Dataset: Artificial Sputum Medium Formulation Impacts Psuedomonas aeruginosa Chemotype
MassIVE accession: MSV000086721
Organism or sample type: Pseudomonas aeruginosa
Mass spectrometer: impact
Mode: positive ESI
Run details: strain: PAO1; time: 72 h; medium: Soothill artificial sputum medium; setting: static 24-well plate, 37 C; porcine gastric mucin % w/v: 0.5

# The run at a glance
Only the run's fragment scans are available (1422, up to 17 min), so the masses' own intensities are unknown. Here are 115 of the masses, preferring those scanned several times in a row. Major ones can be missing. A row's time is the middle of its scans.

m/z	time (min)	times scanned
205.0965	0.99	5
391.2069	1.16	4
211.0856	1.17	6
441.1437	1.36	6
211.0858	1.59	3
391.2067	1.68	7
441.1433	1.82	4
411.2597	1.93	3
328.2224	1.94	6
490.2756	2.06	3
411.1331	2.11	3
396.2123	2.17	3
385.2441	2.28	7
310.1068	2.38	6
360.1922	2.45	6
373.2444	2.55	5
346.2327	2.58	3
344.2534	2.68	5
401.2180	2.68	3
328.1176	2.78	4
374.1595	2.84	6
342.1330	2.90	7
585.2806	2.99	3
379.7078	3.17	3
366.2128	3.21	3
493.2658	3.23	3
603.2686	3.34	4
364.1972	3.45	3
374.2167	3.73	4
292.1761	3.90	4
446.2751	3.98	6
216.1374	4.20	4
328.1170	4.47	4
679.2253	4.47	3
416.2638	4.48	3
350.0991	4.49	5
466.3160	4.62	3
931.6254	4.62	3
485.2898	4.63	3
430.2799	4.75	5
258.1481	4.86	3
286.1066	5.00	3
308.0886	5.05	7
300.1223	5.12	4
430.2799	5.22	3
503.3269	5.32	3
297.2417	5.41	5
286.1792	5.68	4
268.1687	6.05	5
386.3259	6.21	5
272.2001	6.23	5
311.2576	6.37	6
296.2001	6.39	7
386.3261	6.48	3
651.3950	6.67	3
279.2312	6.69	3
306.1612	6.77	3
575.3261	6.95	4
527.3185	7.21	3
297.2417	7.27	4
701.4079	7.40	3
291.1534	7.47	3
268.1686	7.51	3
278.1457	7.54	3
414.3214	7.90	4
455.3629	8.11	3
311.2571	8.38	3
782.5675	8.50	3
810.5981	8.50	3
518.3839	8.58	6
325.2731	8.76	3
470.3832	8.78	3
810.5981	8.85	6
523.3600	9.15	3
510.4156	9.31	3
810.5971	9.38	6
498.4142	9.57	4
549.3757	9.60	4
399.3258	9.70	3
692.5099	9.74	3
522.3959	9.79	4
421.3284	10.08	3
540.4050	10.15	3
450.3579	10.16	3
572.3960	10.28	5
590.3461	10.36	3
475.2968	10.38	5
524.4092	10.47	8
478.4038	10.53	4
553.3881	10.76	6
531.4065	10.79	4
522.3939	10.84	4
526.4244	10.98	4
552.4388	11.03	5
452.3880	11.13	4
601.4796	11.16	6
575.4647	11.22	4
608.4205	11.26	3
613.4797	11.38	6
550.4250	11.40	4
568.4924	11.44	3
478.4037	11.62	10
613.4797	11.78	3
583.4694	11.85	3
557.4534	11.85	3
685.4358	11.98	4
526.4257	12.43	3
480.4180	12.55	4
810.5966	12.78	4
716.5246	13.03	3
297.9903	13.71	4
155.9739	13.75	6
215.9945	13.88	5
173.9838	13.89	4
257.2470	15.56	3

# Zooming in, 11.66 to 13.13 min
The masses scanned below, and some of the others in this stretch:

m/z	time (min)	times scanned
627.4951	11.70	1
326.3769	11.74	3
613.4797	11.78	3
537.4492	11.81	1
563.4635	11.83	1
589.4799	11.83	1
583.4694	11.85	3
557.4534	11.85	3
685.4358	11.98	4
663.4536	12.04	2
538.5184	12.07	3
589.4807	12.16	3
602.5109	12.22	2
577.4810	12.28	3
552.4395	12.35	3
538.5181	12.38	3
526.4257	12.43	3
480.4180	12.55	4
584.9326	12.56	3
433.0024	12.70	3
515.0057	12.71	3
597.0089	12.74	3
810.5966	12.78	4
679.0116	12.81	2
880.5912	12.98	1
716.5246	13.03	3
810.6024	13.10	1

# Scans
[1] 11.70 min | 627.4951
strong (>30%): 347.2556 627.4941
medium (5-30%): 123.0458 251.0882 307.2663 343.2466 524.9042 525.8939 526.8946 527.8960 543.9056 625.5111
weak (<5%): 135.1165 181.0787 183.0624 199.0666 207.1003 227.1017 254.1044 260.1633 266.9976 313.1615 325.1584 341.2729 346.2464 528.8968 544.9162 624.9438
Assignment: By mass alone: 135.1165 C10H15+. No confident formula. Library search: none.

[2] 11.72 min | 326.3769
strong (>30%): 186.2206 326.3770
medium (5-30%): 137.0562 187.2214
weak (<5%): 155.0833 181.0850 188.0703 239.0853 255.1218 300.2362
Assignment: Likely formula C22H48N ([M]+, ion C22H48N+). Class: Organonitrogen compounds. A better scan would help confirm this.
Assigned peaks: 186.2206 = C12H28N+ loss of C10H20; 326.3770 = C22H48N+ precursor

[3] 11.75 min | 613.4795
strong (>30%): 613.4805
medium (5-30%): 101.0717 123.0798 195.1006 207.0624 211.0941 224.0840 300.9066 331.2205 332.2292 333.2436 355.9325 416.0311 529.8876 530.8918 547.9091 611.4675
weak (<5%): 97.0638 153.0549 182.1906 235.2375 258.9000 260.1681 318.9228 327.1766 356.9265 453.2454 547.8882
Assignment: By mass alone: 153.0549 C8H9O3+. No confident formula. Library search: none.

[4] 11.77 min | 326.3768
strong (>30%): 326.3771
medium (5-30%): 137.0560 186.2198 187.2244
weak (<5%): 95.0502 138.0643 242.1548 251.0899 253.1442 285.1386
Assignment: The ion is C22H48N+. A better scan would help confirm this.

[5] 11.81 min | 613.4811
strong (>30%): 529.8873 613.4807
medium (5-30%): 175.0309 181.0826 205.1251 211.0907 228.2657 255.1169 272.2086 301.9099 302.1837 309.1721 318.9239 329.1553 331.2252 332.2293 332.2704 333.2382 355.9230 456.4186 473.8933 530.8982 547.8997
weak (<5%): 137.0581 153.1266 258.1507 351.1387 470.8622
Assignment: Ion formula probably C39H65O5+.

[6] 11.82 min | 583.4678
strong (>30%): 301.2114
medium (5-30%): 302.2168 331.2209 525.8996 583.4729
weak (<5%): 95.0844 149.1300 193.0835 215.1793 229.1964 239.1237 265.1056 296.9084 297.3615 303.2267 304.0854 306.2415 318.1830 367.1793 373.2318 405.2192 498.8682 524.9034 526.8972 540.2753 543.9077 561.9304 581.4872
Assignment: Ion formula probably C38H63O4+. A better scan would help confirm this. Much of the strong signal is not assigned to this ion.

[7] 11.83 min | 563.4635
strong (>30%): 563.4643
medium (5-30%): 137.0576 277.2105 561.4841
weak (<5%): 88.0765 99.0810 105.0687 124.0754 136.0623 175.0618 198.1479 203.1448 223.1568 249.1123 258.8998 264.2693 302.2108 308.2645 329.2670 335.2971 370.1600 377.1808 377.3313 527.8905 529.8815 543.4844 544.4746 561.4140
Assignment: By mass alone: 105.0687 C8H9+, 99.0810 C6H11O+. No confident formula. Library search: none.

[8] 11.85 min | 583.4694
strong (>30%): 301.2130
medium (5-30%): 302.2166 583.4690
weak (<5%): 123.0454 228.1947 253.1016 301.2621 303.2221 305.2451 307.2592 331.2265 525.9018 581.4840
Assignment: Ion formula probably C36H64NaO4+. A better scan would help confirm this.
Assigned peaks: 301.2130 = C18H30NaO2+; 583.4690 = C36H64NaO4+ precursor

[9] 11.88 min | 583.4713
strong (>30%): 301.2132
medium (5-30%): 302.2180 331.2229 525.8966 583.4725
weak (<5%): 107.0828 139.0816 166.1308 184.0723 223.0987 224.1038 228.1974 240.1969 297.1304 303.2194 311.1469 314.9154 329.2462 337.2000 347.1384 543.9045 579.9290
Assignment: Ion formula probably C36H64NaO4+. A better scan would help confirm this.
Assigned peaks: 301.2132 = C18H30NaO2+; 331.2229 = C19H32NaO3+; 583.4725 = C36H64NaO4+ precursor

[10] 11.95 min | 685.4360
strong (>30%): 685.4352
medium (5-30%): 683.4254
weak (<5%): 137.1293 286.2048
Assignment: The ion is C42H63NaO4P+. This ion alone may not settle the call.

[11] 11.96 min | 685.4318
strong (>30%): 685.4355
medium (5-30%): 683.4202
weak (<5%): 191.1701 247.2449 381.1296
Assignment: The ion is C42H63NaO4P+. This ion alone may not settle the call.

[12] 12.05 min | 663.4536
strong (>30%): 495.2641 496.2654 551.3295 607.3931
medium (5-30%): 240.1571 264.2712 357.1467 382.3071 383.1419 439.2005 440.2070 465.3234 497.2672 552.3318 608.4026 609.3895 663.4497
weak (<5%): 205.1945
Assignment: Level 2: Tris(2,4-di-tert-butylphenyl)phosphate | C42H63O4P | [M+H]+ | CC(C)(C)c1ccc(OP(=O)(Oc2ccc(C(C)(C)C)cc2C(C)(C)C)Oc2ccc(C(C)(C)C)cc2C(C)(C)C)c(C(C)(C)C)c1. Compound class: Organic acids and derivatives > Organic phosphoric acids and derivatives.
Assigned peaks: 383.1419 = C22H24O4P+; 439.2005 = C26H32O4P+; 495.2641 = C30H40O4P+ loss of C12H24; 551.3295 = C34H48O4P+ loss of C8H16; 607.3931 = C38H56O4P+ loss of C4H8; 663.4497 = C42H64O4P+ precursor

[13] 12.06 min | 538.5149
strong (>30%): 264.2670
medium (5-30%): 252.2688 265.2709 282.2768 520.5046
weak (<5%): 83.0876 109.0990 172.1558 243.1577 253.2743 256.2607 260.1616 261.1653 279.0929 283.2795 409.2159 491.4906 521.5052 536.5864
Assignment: ceramide; Cer 18:1;O2/16:0; C34H67NO3; [M+H]+.
Assigned peaks: 252.2688 = C17H34N+; 264.2670 = C18H34N+; 282.2768 = C18H36NO+; 520.5046 = C34H66NO2+ loss of H2O

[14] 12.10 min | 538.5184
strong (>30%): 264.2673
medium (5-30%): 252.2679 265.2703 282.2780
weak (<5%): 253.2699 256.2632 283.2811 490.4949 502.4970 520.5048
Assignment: ceramide; Cer 18:1;O2/16:0; C34H67NO3; [M+H]+.
Assigned peaks: 252.2679 = C17H34N+; 264.2673 = C18H34N+; 282.2780 = C18H36NO+

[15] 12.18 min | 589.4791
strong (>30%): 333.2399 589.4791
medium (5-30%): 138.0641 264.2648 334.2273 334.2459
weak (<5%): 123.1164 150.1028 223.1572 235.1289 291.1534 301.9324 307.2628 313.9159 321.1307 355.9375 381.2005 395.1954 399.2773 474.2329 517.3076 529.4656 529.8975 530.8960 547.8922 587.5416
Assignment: Ion formula probably C37H65O5+. A better scan would help confirm this.

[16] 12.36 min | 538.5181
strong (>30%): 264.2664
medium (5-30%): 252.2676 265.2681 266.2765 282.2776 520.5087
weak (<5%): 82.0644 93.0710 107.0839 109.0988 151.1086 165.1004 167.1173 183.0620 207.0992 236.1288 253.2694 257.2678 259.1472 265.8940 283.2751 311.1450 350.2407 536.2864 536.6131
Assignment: Lipid: Cer 18:1;O2/16:0 (C34H67NO3, [M+H]+).
Assigned peaks: 252.2676 = C17H34N+; 264.2664 = C18H34N+; 282.2776 = C18H36NO+; 520.5087 = C34H66NO2+ loss of H2O

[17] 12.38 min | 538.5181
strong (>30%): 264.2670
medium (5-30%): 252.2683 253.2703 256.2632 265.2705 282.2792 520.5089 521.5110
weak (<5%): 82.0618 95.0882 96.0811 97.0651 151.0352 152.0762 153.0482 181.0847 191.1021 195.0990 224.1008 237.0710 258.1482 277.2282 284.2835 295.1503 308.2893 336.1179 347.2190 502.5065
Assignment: Lipid: Cer 18:1;O2/16:0 (C34H67NO3, [M+H]+). Double-bond positions are not determined.
Assigned peaks: 252.2683 = C17H34N+; 256.2632 = C16H34NO+; 264.2670 = C18H34N+; 282.2792 = C18H36NO+; 520.5089 = C34H66NO2+ loss of H2O

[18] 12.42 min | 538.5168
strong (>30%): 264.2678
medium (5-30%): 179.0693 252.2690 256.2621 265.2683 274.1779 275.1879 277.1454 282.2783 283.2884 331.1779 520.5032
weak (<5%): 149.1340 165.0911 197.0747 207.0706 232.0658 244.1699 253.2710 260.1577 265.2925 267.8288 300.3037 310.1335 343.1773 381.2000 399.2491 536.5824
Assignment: Fragments are those of a ceramide. Mass fits Cer 18:1;O2/16:0, C34H67NO3, as [M+H]+.
Assigned peaks: 165.0911 = C10H13O2+; 252.2690 = C17H34N+; 256.2621 = C16H34NO+; 264.2678 = C18H34N+; 282.2783 = C18H36NO+

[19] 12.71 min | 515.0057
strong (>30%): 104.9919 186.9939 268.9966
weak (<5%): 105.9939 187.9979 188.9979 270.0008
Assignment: Reads as salt cluster ion (C12H18O12Na7+).

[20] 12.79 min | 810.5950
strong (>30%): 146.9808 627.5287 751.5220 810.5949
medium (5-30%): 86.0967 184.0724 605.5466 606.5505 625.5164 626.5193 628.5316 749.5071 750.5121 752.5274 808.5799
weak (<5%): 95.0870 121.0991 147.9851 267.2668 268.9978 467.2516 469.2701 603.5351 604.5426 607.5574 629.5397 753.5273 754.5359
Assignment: Ion formula probably C46H85NO8P+. A better scan would help confirm this.

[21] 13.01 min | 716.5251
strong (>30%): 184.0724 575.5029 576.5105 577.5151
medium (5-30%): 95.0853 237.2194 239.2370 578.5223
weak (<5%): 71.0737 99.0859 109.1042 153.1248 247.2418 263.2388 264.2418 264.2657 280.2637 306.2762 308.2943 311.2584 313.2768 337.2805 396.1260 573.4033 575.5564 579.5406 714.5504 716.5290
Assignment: The ion is C39H75NO8P+. Class: Glycerophospholipids.
Assigned peaks: 95.0853 = C7H11+; 184.0724 = C5H15NO4P+; 237.2194 = C16H29O+; 239.2370 = C16H31O+; 308.2943 = C20H38NO+; 575.5029 = C37H67O4+ loss of C2H8NO4P; 576.5105 = C33H71NO4P+ loss of C6H4O4; 577.5151 = C37H69O4+ loss of C2H6NO4P; 716.5290 = C39H75NO8P+ precursor

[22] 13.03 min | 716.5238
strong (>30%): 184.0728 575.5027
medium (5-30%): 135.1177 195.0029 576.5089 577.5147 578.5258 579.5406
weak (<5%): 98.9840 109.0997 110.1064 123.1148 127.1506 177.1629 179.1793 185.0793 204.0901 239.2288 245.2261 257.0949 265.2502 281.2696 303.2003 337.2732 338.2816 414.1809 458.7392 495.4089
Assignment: The ion is C39H75NO8P+. Class: Glycerophospholipids.
Assigned peaks: 177.1629 = C13H21+; 184.0728 = C5H15NO4P+; 575.5027 = C37H67O4+ loss of C2H8NO4P; 577.5147 = C37H69O4+ loss of C2H6NO4P

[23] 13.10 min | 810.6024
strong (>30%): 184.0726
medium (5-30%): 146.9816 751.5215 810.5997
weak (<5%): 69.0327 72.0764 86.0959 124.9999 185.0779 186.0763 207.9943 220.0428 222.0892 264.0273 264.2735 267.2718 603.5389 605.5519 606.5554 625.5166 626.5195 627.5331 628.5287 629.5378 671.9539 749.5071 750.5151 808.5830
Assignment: The ion is C44H86NNaO8P+. Class: Glycerophospholipids.
Assigned peaks: 146.9816 = C2H5NaO4P+; 751.5215 = C41H77NaO8P+ loss of C3H9N; 810.5997 = C44H86NNaO8P+ precursor

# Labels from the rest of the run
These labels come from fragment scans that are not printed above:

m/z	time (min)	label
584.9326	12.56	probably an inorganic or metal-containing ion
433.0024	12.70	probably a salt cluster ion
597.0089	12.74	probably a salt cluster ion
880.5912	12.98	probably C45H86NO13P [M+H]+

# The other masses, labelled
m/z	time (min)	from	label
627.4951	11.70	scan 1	not assigned
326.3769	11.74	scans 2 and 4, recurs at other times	probably C22H48N [M]+ (perhaps background, or a peak's tail)
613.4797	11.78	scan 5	tentatively C39H65O5+
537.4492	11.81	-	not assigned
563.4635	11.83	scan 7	not assigned
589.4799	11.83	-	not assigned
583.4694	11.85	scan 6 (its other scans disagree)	tentatively C38H63O4+ (the spectrum may be mixed)
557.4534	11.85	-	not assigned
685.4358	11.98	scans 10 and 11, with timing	probably [M+Na]+ of the molecule that gives 663.4536 (putatively Tris(2,4-di-tert-butylphenyl)phosphate), usually a lab contaminant
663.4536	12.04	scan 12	putatively Tris(2,4-di-tert-butylphenyl)phosphate, C42H63O4P [M+H]+, usually a lab contaminant
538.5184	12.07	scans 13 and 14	Cer 18:1;O2/16:0, C34H67NO3 [M+H]+
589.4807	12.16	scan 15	tentatively C37H65O5+
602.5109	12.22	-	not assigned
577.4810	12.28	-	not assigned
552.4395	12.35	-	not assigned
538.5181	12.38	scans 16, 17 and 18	Cer 18:1;O2/16:0, C34H67NO3 [M+H]+
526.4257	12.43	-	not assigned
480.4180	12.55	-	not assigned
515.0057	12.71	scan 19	probably a salt cluster ion
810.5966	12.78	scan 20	tentatively C46H85NO8P+
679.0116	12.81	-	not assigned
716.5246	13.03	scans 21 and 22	C39H75NO8P+
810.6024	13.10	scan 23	C44H86NNaO8P+

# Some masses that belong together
- At 12.04 min, 2 masses probably come from one molecule, putatively Tris(2,4-di-tert-butylphenyl)phosphate (C42H63O4P), usually a lab contaminant: 663.4536 [M+H]+ and 685.4358 [M+Na]+.